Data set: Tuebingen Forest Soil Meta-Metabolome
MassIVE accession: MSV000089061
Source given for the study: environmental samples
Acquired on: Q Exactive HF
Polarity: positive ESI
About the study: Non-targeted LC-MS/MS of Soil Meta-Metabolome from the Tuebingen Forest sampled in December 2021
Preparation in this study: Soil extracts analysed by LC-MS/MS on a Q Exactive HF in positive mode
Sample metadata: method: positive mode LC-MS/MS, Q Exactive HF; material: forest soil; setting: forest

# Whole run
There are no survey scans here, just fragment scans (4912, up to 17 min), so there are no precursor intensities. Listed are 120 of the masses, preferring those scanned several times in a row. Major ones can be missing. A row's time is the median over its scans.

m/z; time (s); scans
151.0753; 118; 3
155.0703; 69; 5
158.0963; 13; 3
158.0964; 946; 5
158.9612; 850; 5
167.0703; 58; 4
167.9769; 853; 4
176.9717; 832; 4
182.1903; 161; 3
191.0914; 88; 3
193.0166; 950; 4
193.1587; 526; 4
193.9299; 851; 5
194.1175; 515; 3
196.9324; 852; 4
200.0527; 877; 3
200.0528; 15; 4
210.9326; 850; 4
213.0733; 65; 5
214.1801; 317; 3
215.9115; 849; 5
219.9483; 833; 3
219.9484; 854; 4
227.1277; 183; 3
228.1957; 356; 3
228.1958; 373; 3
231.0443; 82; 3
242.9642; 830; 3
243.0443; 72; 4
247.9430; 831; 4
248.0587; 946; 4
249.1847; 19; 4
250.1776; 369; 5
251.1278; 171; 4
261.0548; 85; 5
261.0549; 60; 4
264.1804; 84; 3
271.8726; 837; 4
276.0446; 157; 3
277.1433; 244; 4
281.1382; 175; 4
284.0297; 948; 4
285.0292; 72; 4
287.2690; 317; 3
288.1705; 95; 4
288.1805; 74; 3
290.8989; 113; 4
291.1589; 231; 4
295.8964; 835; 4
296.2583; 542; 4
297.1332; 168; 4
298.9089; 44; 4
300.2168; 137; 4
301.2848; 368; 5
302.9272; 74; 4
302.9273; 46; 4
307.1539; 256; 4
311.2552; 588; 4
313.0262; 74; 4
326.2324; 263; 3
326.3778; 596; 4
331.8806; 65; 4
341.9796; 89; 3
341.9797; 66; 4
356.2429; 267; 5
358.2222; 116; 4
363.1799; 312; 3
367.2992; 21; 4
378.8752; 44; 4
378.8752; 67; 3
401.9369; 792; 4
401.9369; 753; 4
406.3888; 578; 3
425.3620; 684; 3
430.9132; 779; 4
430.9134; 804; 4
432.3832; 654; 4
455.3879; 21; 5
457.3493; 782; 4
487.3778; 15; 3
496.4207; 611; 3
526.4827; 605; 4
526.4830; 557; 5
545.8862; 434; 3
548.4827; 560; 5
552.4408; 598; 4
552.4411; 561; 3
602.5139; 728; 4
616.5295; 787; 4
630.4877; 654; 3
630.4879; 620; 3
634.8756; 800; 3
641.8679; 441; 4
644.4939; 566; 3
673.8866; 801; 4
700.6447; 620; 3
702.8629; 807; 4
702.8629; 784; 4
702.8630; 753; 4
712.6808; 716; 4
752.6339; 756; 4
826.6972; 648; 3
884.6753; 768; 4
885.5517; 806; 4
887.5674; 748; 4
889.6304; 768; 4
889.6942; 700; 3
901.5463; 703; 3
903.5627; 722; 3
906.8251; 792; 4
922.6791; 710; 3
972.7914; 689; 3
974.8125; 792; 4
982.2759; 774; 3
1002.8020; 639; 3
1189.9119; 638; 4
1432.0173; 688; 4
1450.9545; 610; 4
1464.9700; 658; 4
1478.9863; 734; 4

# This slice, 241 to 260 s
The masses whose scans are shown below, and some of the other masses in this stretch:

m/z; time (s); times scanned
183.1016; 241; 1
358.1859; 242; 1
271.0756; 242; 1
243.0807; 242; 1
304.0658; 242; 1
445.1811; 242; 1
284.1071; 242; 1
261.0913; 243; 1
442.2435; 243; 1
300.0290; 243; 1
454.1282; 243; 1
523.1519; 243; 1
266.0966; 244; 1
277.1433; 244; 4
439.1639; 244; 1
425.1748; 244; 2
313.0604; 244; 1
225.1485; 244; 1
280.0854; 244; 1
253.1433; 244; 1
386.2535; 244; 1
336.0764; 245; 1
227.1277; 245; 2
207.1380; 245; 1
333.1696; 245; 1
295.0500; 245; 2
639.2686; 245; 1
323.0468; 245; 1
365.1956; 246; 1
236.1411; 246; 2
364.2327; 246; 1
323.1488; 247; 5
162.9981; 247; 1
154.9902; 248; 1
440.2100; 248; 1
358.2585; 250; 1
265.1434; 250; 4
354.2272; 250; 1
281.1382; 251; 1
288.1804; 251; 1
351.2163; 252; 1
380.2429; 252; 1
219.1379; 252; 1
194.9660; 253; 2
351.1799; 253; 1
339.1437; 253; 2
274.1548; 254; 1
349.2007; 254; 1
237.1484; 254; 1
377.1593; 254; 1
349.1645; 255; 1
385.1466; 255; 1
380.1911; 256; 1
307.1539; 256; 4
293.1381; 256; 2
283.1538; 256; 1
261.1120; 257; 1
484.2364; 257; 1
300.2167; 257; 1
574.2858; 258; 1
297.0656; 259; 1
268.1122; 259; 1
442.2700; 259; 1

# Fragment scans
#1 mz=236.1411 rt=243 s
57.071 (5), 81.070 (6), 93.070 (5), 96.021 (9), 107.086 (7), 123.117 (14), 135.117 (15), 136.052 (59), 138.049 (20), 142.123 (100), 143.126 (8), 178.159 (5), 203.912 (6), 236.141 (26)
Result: Tentative composition C11H23ClNO2+. A better scan would help confirm this. Estimated probability 0.71.
Fragment ions: m/z 57.071 C4H9+ (loss of C7H14ClNO2) | m/z 81.070 C6H9+ | m/z 93.070 C7H9+ | m/z 96.021 C2H7ClNO+ (loss of C9H16O) | m/z 107.086 C8H11+ | m/z 123.117 C9H15+ | m/z 135.117 C10H15+ | m/z 136.052 C5H11ClNO+ (loss of C6H12O) | m/z 142.123 C8H16NO+ (loss of C3H7ClO) | m/z 236.141 precursor
Chance of each structure for C11H22ClNO2 [M+H]+: 12% CC1(C)CC(O)CC(C)(C)N1OCCCl (in silico) | 88% other

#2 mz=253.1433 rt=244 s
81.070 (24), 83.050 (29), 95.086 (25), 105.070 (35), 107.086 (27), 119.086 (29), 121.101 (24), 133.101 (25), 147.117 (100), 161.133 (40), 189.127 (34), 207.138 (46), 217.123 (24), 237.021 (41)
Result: C14H21O4+; most likely C14H20O4 as [M+H]+. No structure assigned. Estimated probability 0.93.
Fragment ions: m/z 81.070 C6H9+ (loss of C8H12O4) | m/z 83.050 C5H7O+ (loss of C9H14O3) | m/z 95.086 C7H11+ (loss of C7H10O4) | m/z 105.070 C8H9+ (loss of C6H12O4) | m/z 107.086 C8H11+ (loss of C6H10O4) | m/z 119.086 C9H11+ (loss of C5H10O4) | m/z 147.117 C11H15+ (loss of C3H6O4) | m/z 161.133 C12H17+ (loss of C2H4O4) | m/z 189.127 C13H17O+ (loss of CH2O2 + H2O) | m/z 207.138 C13H19O2+ (loss of CH2O2) | m/z 217.123 C14H17O2+ (loss of 2 H2O)
Chance of each structure for C14H20O4 [M+H]+: 15% CC1CCC2CC(=O)OC3OC4(C)CCC1C23O4 | 11% CC1CCC2CC(=O)OC2C2(C)C(=O)CCC12O | 5% CC1CCC2(C)CC3(CC=O)OC(OC3=O)C12C | 3% CC1CC2OC(=O)CC2CC2(C)COC(=O)CC12 | 66% other

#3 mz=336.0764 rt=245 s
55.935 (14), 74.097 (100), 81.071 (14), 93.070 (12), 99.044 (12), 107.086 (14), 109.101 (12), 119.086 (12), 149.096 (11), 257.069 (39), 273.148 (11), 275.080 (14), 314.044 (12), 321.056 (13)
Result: Low-mass fragments fit 149.096 C10H13O+, 119.086 C9H11+, 109.101 C8H13+, 107.086 C8H11+, 99.044 C5H7O2+, 93.070 C7H9+, 74.097 C4H12N+.

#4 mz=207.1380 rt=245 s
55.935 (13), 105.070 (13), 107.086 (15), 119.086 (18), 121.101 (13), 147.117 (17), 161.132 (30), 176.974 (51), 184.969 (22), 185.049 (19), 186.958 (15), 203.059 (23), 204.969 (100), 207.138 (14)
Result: Tentative composition C13H19O2+. Some main peaks are unassigned, so the spectrum may be mixed.

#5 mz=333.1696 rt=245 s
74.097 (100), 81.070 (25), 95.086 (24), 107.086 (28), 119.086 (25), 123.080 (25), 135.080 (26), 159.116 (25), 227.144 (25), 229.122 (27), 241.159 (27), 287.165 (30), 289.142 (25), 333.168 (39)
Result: Tentative composition C19H25O5+. Estimated probability 0.89.
Fragment ions: m/z 81.070 C6H9+ | m/z 95.086 C7H11+ | m/z 107.086 C8H11+ | m/z 119.086 C9H11+ | m/z 123.080 C8H11O+ | m/z 135.080 C9H11O+ (loss of C10H14O4) | m/z 159.116 C12H15+ (loss of C7H10O5) | m/z 227.144 C16H19O+ (loss of C3H6O4) | m/z 229.122 C15H17O2+ (loss of C4H8O3) | m/z 241.159 C17H21O+ (loss of C2H4O4) | m/z 287.165 C18H23O3+ (loss of CH2O2) | m/z 333.168 precursor

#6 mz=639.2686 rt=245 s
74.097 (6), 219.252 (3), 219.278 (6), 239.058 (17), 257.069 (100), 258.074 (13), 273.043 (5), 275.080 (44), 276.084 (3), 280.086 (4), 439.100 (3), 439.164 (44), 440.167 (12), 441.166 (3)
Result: C35H38F3N2O6+ fits the precursor's mass; [M+H]+ of C35H37F3N2O6. Structure not assigned.
Fragment ions: m/z 74.097 C4H12N+ | m/z 239.058 C14H9NO3+• | m/z 275.080 C15H10F3N2+ | m/z 439.164 C25H22F3N2O2+

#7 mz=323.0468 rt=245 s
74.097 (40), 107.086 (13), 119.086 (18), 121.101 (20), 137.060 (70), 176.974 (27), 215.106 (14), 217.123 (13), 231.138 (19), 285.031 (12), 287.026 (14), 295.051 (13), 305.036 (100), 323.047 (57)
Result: Neutral losses: H2O to 305.036, 2 H2O to 287.026. Low-mass fragments fit 119.086 C9H11+, 107.086 C8H11+, 74.097 C4H12N+.

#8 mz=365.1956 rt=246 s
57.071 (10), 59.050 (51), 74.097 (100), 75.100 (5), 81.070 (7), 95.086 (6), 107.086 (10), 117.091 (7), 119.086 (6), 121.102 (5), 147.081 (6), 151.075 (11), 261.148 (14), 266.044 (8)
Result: C20H29O6+; most likely C20H28O6 as [M+H]+. No structure assigned. Some main peaks are unassigned, so the spectrum may be mixed.

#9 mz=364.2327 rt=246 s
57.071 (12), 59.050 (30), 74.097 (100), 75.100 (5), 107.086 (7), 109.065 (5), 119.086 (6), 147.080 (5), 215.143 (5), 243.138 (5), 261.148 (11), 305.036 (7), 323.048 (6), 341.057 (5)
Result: Tentative composition C17H34NO7+. Estimated probability 0.54.
Fragment ions: m/z 57.071 C4H9+ | m/z 59.050 C3H7O+ | m/z 74.097 C4H12N+ | m/z 107.086 C8H11+ | m/z 109.065 C7H9O+ | m/z 119.086 C9H11+ | m/z 147.080 C10H11O+ | m/z 215.143 C15H19O+ | m/z 261.148 C16H21O3+

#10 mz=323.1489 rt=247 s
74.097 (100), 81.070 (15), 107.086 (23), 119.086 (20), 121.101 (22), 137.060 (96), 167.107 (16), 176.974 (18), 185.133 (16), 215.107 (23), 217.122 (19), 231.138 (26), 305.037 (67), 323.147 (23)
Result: C17H23O6+; most likely C17H22O6 as [M+H]+. No structure assigned. Estimated probability 0.85.
Fragment ions: m/z 81.070 C6H9+ | m/z 107.086 C8H11+ | m/z 119.086 C9H11+ | m/z 137.060 C8H9O2+ (loss of C9H14O4) | m/z 167.107 C10H15O2+ (loss of C7H8O4) | m/z 185.133 C14H17+ (loss of C3H6O6) | m/z 215.107 C14H15O2+ (loss of C3H8O4) | m/z 217.122 C14H17O2+ (loss of C3H6O4) | m/z 231.138 C15H19O2+ (loss of C2H4O4) | m/z 323.147 precursor
Chance of each structure for C17H22O6 [M+H]+: 7% CC(C)(C)C12CC3OC(=O)C4(CCCC34C13COC(=O)C3O)O2 | 3% CC1CCC23C4C(=O)OC2(OC2OC(=O)C4C2(C)C3(C)C)C1O | 90% other

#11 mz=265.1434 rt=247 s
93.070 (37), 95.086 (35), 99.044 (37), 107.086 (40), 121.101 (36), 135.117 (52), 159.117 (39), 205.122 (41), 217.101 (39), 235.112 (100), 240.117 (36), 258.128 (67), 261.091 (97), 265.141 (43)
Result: C15H21O4+; most likely C15H20O4 as [M+H]+. No structure assigned. Estimated probability 0.93.
Fragment ions: m/z 93.070 C7H9+ (loss of C8H12O4) | m/z 95.086 C7H11+ (loss of C8H10O4) | m/z 99.044 C5H7O2+ (loss of C10H14O2) | m/z 107.086 C8H11+ (loss of C7H10O4) | m/z 135.117 C10H15+ (loss of C5H6O4) | m/z 159.117 C12H15+ (loss of C3H6O4) | m/z 205.122 C13H17O2+ (loss of C2H4O2)

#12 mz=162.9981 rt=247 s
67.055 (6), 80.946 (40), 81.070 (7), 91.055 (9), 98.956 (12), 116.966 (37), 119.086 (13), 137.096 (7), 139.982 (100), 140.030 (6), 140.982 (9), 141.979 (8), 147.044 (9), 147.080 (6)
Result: Likely inorganic or metal-containing ion. Estimated probability 0.80.

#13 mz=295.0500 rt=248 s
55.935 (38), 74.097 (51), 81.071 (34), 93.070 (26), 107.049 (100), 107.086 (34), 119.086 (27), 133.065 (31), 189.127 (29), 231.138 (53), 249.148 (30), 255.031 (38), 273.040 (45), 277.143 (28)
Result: Low-mass fragments fit 119.086 C9H11+, 107.086 C8H11+, 107.049 C7H7O+, 93.070 C7H9+, 81.071 C6H9+, 74.097 C4H12N+.

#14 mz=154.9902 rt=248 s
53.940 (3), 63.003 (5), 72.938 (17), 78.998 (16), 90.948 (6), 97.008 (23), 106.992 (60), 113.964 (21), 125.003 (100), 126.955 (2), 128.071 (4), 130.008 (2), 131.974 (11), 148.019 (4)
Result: Reads as iron adduct ion (FeC4H7N2O+). Estimated probability 0.90.

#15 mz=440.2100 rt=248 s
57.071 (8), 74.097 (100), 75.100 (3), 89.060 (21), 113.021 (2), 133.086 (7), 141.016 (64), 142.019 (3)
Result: Low-mass fragments fit 89.060 C4H9O2+, 74.097 C4H12N+. Often a marker: 89.060 (polyethylene glycol unit); isomers are possible.

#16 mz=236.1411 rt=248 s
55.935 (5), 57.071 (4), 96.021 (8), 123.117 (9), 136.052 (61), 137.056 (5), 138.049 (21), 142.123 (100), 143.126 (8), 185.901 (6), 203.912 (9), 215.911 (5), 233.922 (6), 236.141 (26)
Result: Tentative composition C11H23ClNO2+. A better scan would help confirm this. Estimated probability 0.71.
Fragment ions: m/z 57.071 C4H9+ (loss of C7H14ClNO2) | m/z 96.021 C2H7ClNO+ (loss of C9H16O) | m/z 123.117 C9H15+ | m/z 136.052 C5H11ClNO+ (loss of C6H12O) | m/z 142.123 C8H16NO+ (loss of C3H7ClO) | m/z 236.141 precursor
Chance of each structure for C11H22ClNO2 [M+H]+: 12% CC1(C)CC(O)CC(C)(C)N1OCCCl (in silico) | 88% other

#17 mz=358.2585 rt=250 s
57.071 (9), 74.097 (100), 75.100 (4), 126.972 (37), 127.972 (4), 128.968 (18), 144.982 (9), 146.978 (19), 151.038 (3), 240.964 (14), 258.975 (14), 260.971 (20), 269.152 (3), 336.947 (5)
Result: Tentative composition C19H36NO5+. Some main peaks are unassigned, so the spectrum may be mixed.

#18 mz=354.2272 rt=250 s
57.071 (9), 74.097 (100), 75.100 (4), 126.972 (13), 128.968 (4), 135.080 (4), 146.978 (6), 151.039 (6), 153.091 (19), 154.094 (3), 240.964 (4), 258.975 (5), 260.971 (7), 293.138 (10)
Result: The ion is C19H32NO5+. Estimated probability 0.94.
Fragment ions: m/z 57.071 C4H9+ | m/z 74.097 C4H12N+ | m/z 151.039 C8H7O3+ | m/z 153.091 C9H13O2+

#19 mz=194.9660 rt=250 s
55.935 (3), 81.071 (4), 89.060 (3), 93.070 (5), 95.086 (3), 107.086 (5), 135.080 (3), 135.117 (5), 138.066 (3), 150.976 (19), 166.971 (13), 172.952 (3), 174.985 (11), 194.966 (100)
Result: Neutral losses: CO to 166.971, CO2 to 150.976.

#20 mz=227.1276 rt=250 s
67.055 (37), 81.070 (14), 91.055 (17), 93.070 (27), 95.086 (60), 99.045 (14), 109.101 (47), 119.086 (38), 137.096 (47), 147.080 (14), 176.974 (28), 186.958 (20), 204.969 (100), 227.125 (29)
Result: The ion is C12H19O4+. Estimated probability 0.97.
Fragment ions: m/z 67.055 C5H7+ (loss of C7H12O4) | m/z 81.070 C6H9+ (loss of C6H10O4) | m/z 91.055 C7H7+ (loss of C5H12O4) | m/z 93.070 C7H9+ (loss of C5H10O4) | m/z 95.086 C7H11+ (loss of C5H8O4) | m/z 99.045 C5H7O2+ (loss of C7H12O2) | m/z 109.101 C8H13+ (loss of C4H6O4) | m/z 119.086 C9H11+ (loss of C3H8O4) | m/z 137.096 C9H13O+ (loss of C3H6O3) | m/z 147.080 C10H11O+

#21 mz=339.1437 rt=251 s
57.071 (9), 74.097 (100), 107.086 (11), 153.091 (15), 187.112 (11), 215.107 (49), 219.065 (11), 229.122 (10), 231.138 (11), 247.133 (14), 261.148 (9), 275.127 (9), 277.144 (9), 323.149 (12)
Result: C17H23O7+; most likely C17H22O7 as [M+H]+. No structure assigned. Estimated probability 0.92.
Fragment ions: m/z 57.071 C4H9+ | m/z 107.086 C8H11+ | m/z 153.091 C9H13O2+ (loss of C8H10O5) | m/z 187.112 C13H15O+ (loss of C4H8O6) | m/z 215.107 C14H15O2+ (loss of C3H8O5) | m/z 219.065 C12H11O4+ (loss of C5H12O3) | m/z 229.122 C15H17O2+ (loss of C2H6O5) | m/z 231.138 C15H19O2+ (loss of C2H4O5) | m/z 247.133 C15H19O3+ (loss of C2H4O4) | m/z 277.144 C16H21O4+ (loss of CH2O3)

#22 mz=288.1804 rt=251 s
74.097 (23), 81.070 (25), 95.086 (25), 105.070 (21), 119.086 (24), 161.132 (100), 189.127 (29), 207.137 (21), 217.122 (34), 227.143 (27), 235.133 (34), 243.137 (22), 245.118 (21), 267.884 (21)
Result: Tentative composition C14H26NO5+. Estimated probability 0.85.
Fragment ions: m/z 74.097 C4H12N+ | m/z 81.070 C6H9+ | m/z 95.086 C7H11+ (loss of C7H15NO5) | m/z 105.070 C8H9+ | m/z 119.086 C9H11+ | m/z 161.132 C12H17+ | m/z 189.127 C13H17O+ | m/z 207.137 C13H19O2+ | m/z 217.122 C14H17O2+ | m/z 235.133 C14H19O3+ (loss of 2 H2O + NH3)

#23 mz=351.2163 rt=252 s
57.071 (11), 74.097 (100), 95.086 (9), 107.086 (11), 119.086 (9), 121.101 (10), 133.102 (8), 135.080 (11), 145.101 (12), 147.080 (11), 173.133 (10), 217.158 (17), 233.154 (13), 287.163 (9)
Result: C20H31O5+; most likely C20H30O5 as [M+H]+. No structure assigned. Some main peaks are unassigned, so the spectrum may be mixed.

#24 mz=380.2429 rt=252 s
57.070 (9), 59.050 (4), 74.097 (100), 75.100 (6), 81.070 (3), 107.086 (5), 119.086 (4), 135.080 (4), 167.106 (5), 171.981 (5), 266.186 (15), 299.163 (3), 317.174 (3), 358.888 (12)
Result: The ion is C21H34NO5+. Estimated probability 0.98.
Fragment ions: m/z 57.070 C4H9+ | m/z 59.050 C3H7O+ | m/z 107.086 C8H11+

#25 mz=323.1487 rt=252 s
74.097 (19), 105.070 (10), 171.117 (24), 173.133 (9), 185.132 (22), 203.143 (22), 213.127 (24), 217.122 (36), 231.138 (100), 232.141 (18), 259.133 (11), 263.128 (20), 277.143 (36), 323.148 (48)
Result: C17H23O6+; most likely C17H22O6 as [M+H]+. No structure assigned. Estimated probability 0.85.
Fragment ions: m/z 105.070 C8H9+ | m/z 171.117 C13H15+ (loss of C4H8O6) | m/z 173.133 C13H17+ (loss of C4H6O6) | m/z 185.132 C14H17+ (loss of C3H6O6) | m/z 203.143 C14H19O+ (loss of C3H4O5) | m/z 213.127 C15H17O+ (loss of C2H6O5) | m/z 217.122 C14H17O2+ (loss of C3H6O4) | m/z 231.138 C15H19O2+ (loss of C2H4O4) | m/z 259.133 C16H19O3+ (loss of CH2O2 + H2O) | m/z 263.128 C15H19O4+ (loss of C2H4O2) | m/z 277.143 C16H21O4+ (loss of CH2O2) | m/z 323.148 precursor
Chance of each structure for C17H22O6 [M+H]+: 7% CC(C)(C)C12CC3OC(=O)C4(CCCC34C13COC(=O)C3O)O2 | 3% CC1CCC23C4C(=O)OC2(OC2OC(=O)C4C2(C)C3(C)C)C1O | 90% other

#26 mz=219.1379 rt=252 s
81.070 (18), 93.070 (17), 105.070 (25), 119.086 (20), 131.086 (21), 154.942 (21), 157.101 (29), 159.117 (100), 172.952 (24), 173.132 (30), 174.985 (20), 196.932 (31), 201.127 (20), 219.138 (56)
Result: The ion is C14H19O2+. Estimated probability 1.00.
Fragment ions: m/z 81.070 C6H9+ (loss of C8H10O2) | m/z 93.070 C7H9+ (loss of C7H10O2) | m/z 105.070 C8H9+ (loss of C6H10O2) | m/z 119.086 C9H11+ (loss of C5H8O2) | m/z 131.086 C10H11+ (loss of C4H8O2) | m/z 157.101 C12H13+ (loss of C2H6O2) | m/z 159.117 C12H15+ (loss of C2H4O2) | m/z 173.132 C13H17+ (loss of CH2O2) | m/z 201.127 C14H17O+ (loss of H2O) | m/z 219.138 precursor

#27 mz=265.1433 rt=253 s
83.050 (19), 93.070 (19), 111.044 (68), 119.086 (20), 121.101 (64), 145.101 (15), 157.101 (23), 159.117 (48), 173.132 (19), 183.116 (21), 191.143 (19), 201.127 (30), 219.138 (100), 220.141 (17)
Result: The ion is C15H21O4+. Estimated probability 1.00.
Fragment ions: m/z 83.050 C5H7O+ (loss of C10H14O3) | m/z 93.070 C7H9+ (loss of C8H12O4) | m/z 111.044 C6H7O2+ (loss of C9H14O2) | m/z 119.086 C9H11+ (loss of C6H10O4) | m/z 145.101 C11H13+ (loss of C4H8O4) | m/z 157.101 C12H13+ (loss of C3H8O4) | m/z 159.117 C12H15+ (loss of C3H6O4) | m/z 173.132 C13H17+ (loss of C2H4O4) | m/z 183.116 C14H15+ | m/z 191.143 C13H19O+ (loss of C2H2O3) | m/z 201.127 C14H17O+ (loss of CH2O2 + H2O) | m/z 219.138 C14H19O2+ (loss of CH2O2)

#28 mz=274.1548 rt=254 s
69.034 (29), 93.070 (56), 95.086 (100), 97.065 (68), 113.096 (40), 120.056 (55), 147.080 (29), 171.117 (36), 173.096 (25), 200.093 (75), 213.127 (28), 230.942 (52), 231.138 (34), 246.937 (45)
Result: Tentative composition C15H20N3O2+. The call may need more than this one scan. Estimated probability 0.59.
Fragment ions: m/z 69.034 C4H5O+ | m/z 93.070 C7H9+ (loss of C8H11N3O2) | m/z 95.086 C7H11+ (loss of C8H9N3O2) | m/z 97.065 C6H9O+ (loss of C9H11N3O) | m/z 113.096 C7H13O+ (loss of C8H7N3O) | m/z 120.056 C6H6N3+ (loss of C9H14O2) | m/z 147.080 C10H11O+ (loss of C5H9N3O) | m/z 171.117 C13H15+ (loss of C2H5N3O2) | m/z 173.096 C12H13O+ (loss of C3H7N3O)

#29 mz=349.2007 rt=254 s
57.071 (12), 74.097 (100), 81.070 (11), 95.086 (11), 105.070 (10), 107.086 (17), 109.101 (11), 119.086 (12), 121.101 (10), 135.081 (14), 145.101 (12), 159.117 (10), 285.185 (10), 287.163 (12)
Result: Tentative composition C20H29O5+. Estimated probability 0.85.
Fragment ions: m/z 57.071 C4H9+ | m/z 81.070 C6H9+ | m/z 95.086 C7H11+ | m/z 105.070 C8H9+ | m/z 107.086 C8H11+ | m/z 109.101 C8H13+ | m/z 119.086 C9H11+ | m/z 135.081 C9H11O+ | m/z 145.101 C11H13+ | m/z 159.117 C12H15+ (loss of C8H14O5) | m/z 285.185 C19H25O2+ (loss of CH2O2 + H2O)

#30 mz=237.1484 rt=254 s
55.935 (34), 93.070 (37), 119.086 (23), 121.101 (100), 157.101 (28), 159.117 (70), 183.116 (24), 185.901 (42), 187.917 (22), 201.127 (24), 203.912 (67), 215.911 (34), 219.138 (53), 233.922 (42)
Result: The ion is C14H21O3+. Estimated probability 0.99.
Fragment ions: m/z 93.070 C7H9+ (loss of C7H12O3) | m/z 119.086 C9H11+ (loss of C5H10O3) | m/z 157.101 C12H13+ | m/z 159.117 C12H15+ (loss of C2H6O3) | m/z 201.127 C14H17O+ (loss of 2 H2O) | m/z 219.138 C14H19O2+ (loss of H2O)

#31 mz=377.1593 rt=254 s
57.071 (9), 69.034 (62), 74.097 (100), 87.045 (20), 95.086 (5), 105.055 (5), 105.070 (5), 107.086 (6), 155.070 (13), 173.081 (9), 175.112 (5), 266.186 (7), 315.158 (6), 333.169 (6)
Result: Tentative composition C20H25O7+. Some main peaks are unassigned, so the spectrum may be mixed.

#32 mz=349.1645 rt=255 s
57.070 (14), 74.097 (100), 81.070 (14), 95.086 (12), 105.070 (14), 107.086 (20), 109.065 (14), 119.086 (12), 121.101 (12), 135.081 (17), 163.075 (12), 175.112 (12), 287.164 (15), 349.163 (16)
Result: C19H25O6+; most likely C19H24O6 as [M+H]+. No structure assigned. Estimated probability 0.83.
Fragment ions: m/z 57.070 C4H9+ | m/z 81.070 C6H9+ | m/z 95.086 C7H11+ | m/z 105.070 C8H9+ | m/z 107.086 C8H11+ | m/z 109.065 C7H9O+ | m/z 119.086 C9H11+ | m/z 135.081 C9H11O+ | m/z 163.075 C10H11O2+ (loss of C9H14O4) | m/z 175.112 C12H15O+ (loss of C7H10O5) | m/z 287.164 C18H23O3+ (loss of CH2O3) | m/z 349.163 precursor

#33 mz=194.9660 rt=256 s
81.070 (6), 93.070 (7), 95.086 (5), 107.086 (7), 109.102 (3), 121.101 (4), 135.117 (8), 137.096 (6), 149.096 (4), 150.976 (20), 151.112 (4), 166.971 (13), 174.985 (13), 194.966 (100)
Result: Neutral losses: CO to 166.971, CO2 to 150.976.

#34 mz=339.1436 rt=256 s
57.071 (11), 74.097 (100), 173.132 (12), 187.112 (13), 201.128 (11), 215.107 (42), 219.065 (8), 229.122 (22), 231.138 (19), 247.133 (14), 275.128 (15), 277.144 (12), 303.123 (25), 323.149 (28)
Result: C17H23O7+; most likely C17H22O7 as [M+H]+. No structure assigned. Estimated probability 0.92.
Fragment ions: m/z 57.071 C4H9+ | m/z 173.132 C13H17+ (loss of C4H6O7) | m/z 187.112 C13H15O+ (loss of C4H8O6) | m/z 201.128 C14H17O+ (loss of C3H6O6) | m/z 215.107 C14H15O2+ (loss of C3H8O5) | m/z 219.065 C12H11O4+ (loss of C5H12O3) | m/z 229.122 C15H17O2+ (loss of C2H6O5) | m/z 231.138 C15H19O2+ (loss of C2H4O5) | m/z 247.133 C15H19O3+ (loss of C2H4O4) | m/z 275.128 C16H19O4+ (loss of CH2O2 + H2O) | m/z 277.144 C16H21O4+ (loss of CH2O3) | m/z 303.123 C17H19O5+ (loss of 2 H2O)

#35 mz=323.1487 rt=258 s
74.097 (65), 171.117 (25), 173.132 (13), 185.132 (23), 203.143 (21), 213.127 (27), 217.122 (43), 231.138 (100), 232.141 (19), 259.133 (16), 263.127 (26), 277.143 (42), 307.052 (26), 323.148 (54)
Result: C17H23O6+; most likely C17H22O6 as [M+H]+. No structure assigned. Estimated probability 0.85.
Fragment ions: m/z 171.117 C13H15+ (loss of C4H8O6) | m/z 173.132 C13H17+ (loss of C4H6O6) | m/z 185.132 C14H17+ (loss of C3H6O6) | m/z 203.143 C14H19O+ (loss of C3H4O5) | m/z 213.127 C15H17O+ (loss of C2H6O5) | m/z 217.122 C14H17O2+ (loss of C3H6O4) | m/z 231.138 C15H19O2+ (loss of C2H4O4) | m/z 259.133 C16H19O3+ (loss of CH2O2 + H2O) | m/z 277.143 C16H21O4+ (loss of CH2O2) | m/z 323.148 precursor
Chance of each structure for C17H22O6 [M+H]+: 7% CC(C)(C)C12CC3OC(=O)C4(CCCC34C13COC(=O)C3O)O2 | 3% CC1CCC23C4C(=O)OC2(OC2OC(=O)C4C2(C)C3(C)C)C1O | 90% other

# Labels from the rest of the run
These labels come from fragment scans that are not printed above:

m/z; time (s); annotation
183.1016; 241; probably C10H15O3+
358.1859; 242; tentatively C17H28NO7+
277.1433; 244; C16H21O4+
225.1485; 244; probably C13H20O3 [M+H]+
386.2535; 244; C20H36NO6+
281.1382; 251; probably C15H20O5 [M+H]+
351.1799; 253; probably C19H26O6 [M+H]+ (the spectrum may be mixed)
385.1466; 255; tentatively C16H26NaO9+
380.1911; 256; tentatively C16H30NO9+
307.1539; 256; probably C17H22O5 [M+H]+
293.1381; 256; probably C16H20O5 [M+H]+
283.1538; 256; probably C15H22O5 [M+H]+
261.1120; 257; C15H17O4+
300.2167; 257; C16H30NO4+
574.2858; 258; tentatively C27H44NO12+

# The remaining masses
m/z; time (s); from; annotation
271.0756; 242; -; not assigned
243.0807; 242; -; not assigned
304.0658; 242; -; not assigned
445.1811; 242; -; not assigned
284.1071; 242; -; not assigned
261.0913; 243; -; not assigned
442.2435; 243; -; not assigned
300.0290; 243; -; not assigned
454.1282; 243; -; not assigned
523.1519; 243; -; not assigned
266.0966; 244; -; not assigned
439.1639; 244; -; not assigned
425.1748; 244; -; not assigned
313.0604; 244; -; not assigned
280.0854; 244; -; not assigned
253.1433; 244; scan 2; probably C14H20O4 [M+H]+
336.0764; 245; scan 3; not assigned
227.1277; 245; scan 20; C12H19O4+
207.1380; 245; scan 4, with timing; probably [M+H-H2O]+ of the molecule that gives 225.1485 (C13H20O3)
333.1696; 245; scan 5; tentatively C19H25O5+
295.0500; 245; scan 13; not assigned
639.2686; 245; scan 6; probably C35H37F3N2O6 [M+H]+
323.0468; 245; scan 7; not assigned
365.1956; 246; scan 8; probably C20H28O6 [M+H]+ (the spectrum may be mixed)
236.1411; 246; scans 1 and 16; tentatively C11H23ClNO2+
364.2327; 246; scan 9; tentatively C17H34NO7+
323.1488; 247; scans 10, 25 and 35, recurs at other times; probably C17H22O6 [M+H]+ (perhaps background, or a peak's tail)
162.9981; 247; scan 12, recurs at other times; probably an inorganic or metal-containing ion (perhaps background, or a peak's tail)
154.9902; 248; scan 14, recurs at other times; probably an iron adduct ion (perhaps background, or a peak's tail)
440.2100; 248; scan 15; not assigned
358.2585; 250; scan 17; tentatively C19H36NO5+ (the spectrum may be mixed)
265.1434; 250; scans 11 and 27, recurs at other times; probably C15H20O4 [M+H]+ (perhaps background, or a peak's tail)
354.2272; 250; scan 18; C19H32NO5+
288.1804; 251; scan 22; tentatively C14H26NO5+
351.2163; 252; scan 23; probably C20H30O5 [M+H]+ (the spectrum may be mixed)
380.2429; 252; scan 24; C21H34NO5+
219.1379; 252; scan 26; C14H19O2+
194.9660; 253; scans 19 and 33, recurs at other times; not assigned (perhaps background, or a peak's tail)
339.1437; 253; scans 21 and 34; probably C17H22O7 [M+H]+
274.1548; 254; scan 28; tentatively C15H20N3O2+
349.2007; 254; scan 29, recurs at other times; tentatively C20H29O5+ (perhaps background, or a peak's tail)
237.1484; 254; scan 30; C14H21O3+
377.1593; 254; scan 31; tentatively C20H25O7+ (the spectrum may be mixed)
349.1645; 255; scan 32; probably C19H24O6 [M+H]+
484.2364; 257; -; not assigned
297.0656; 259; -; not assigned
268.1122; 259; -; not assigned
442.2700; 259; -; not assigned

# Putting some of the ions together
- At 244 s, 2 masses probably come from one molecule, C13H20O3: 225.1485 [M+H]+ and 207.1380 [M+H-H2O]+.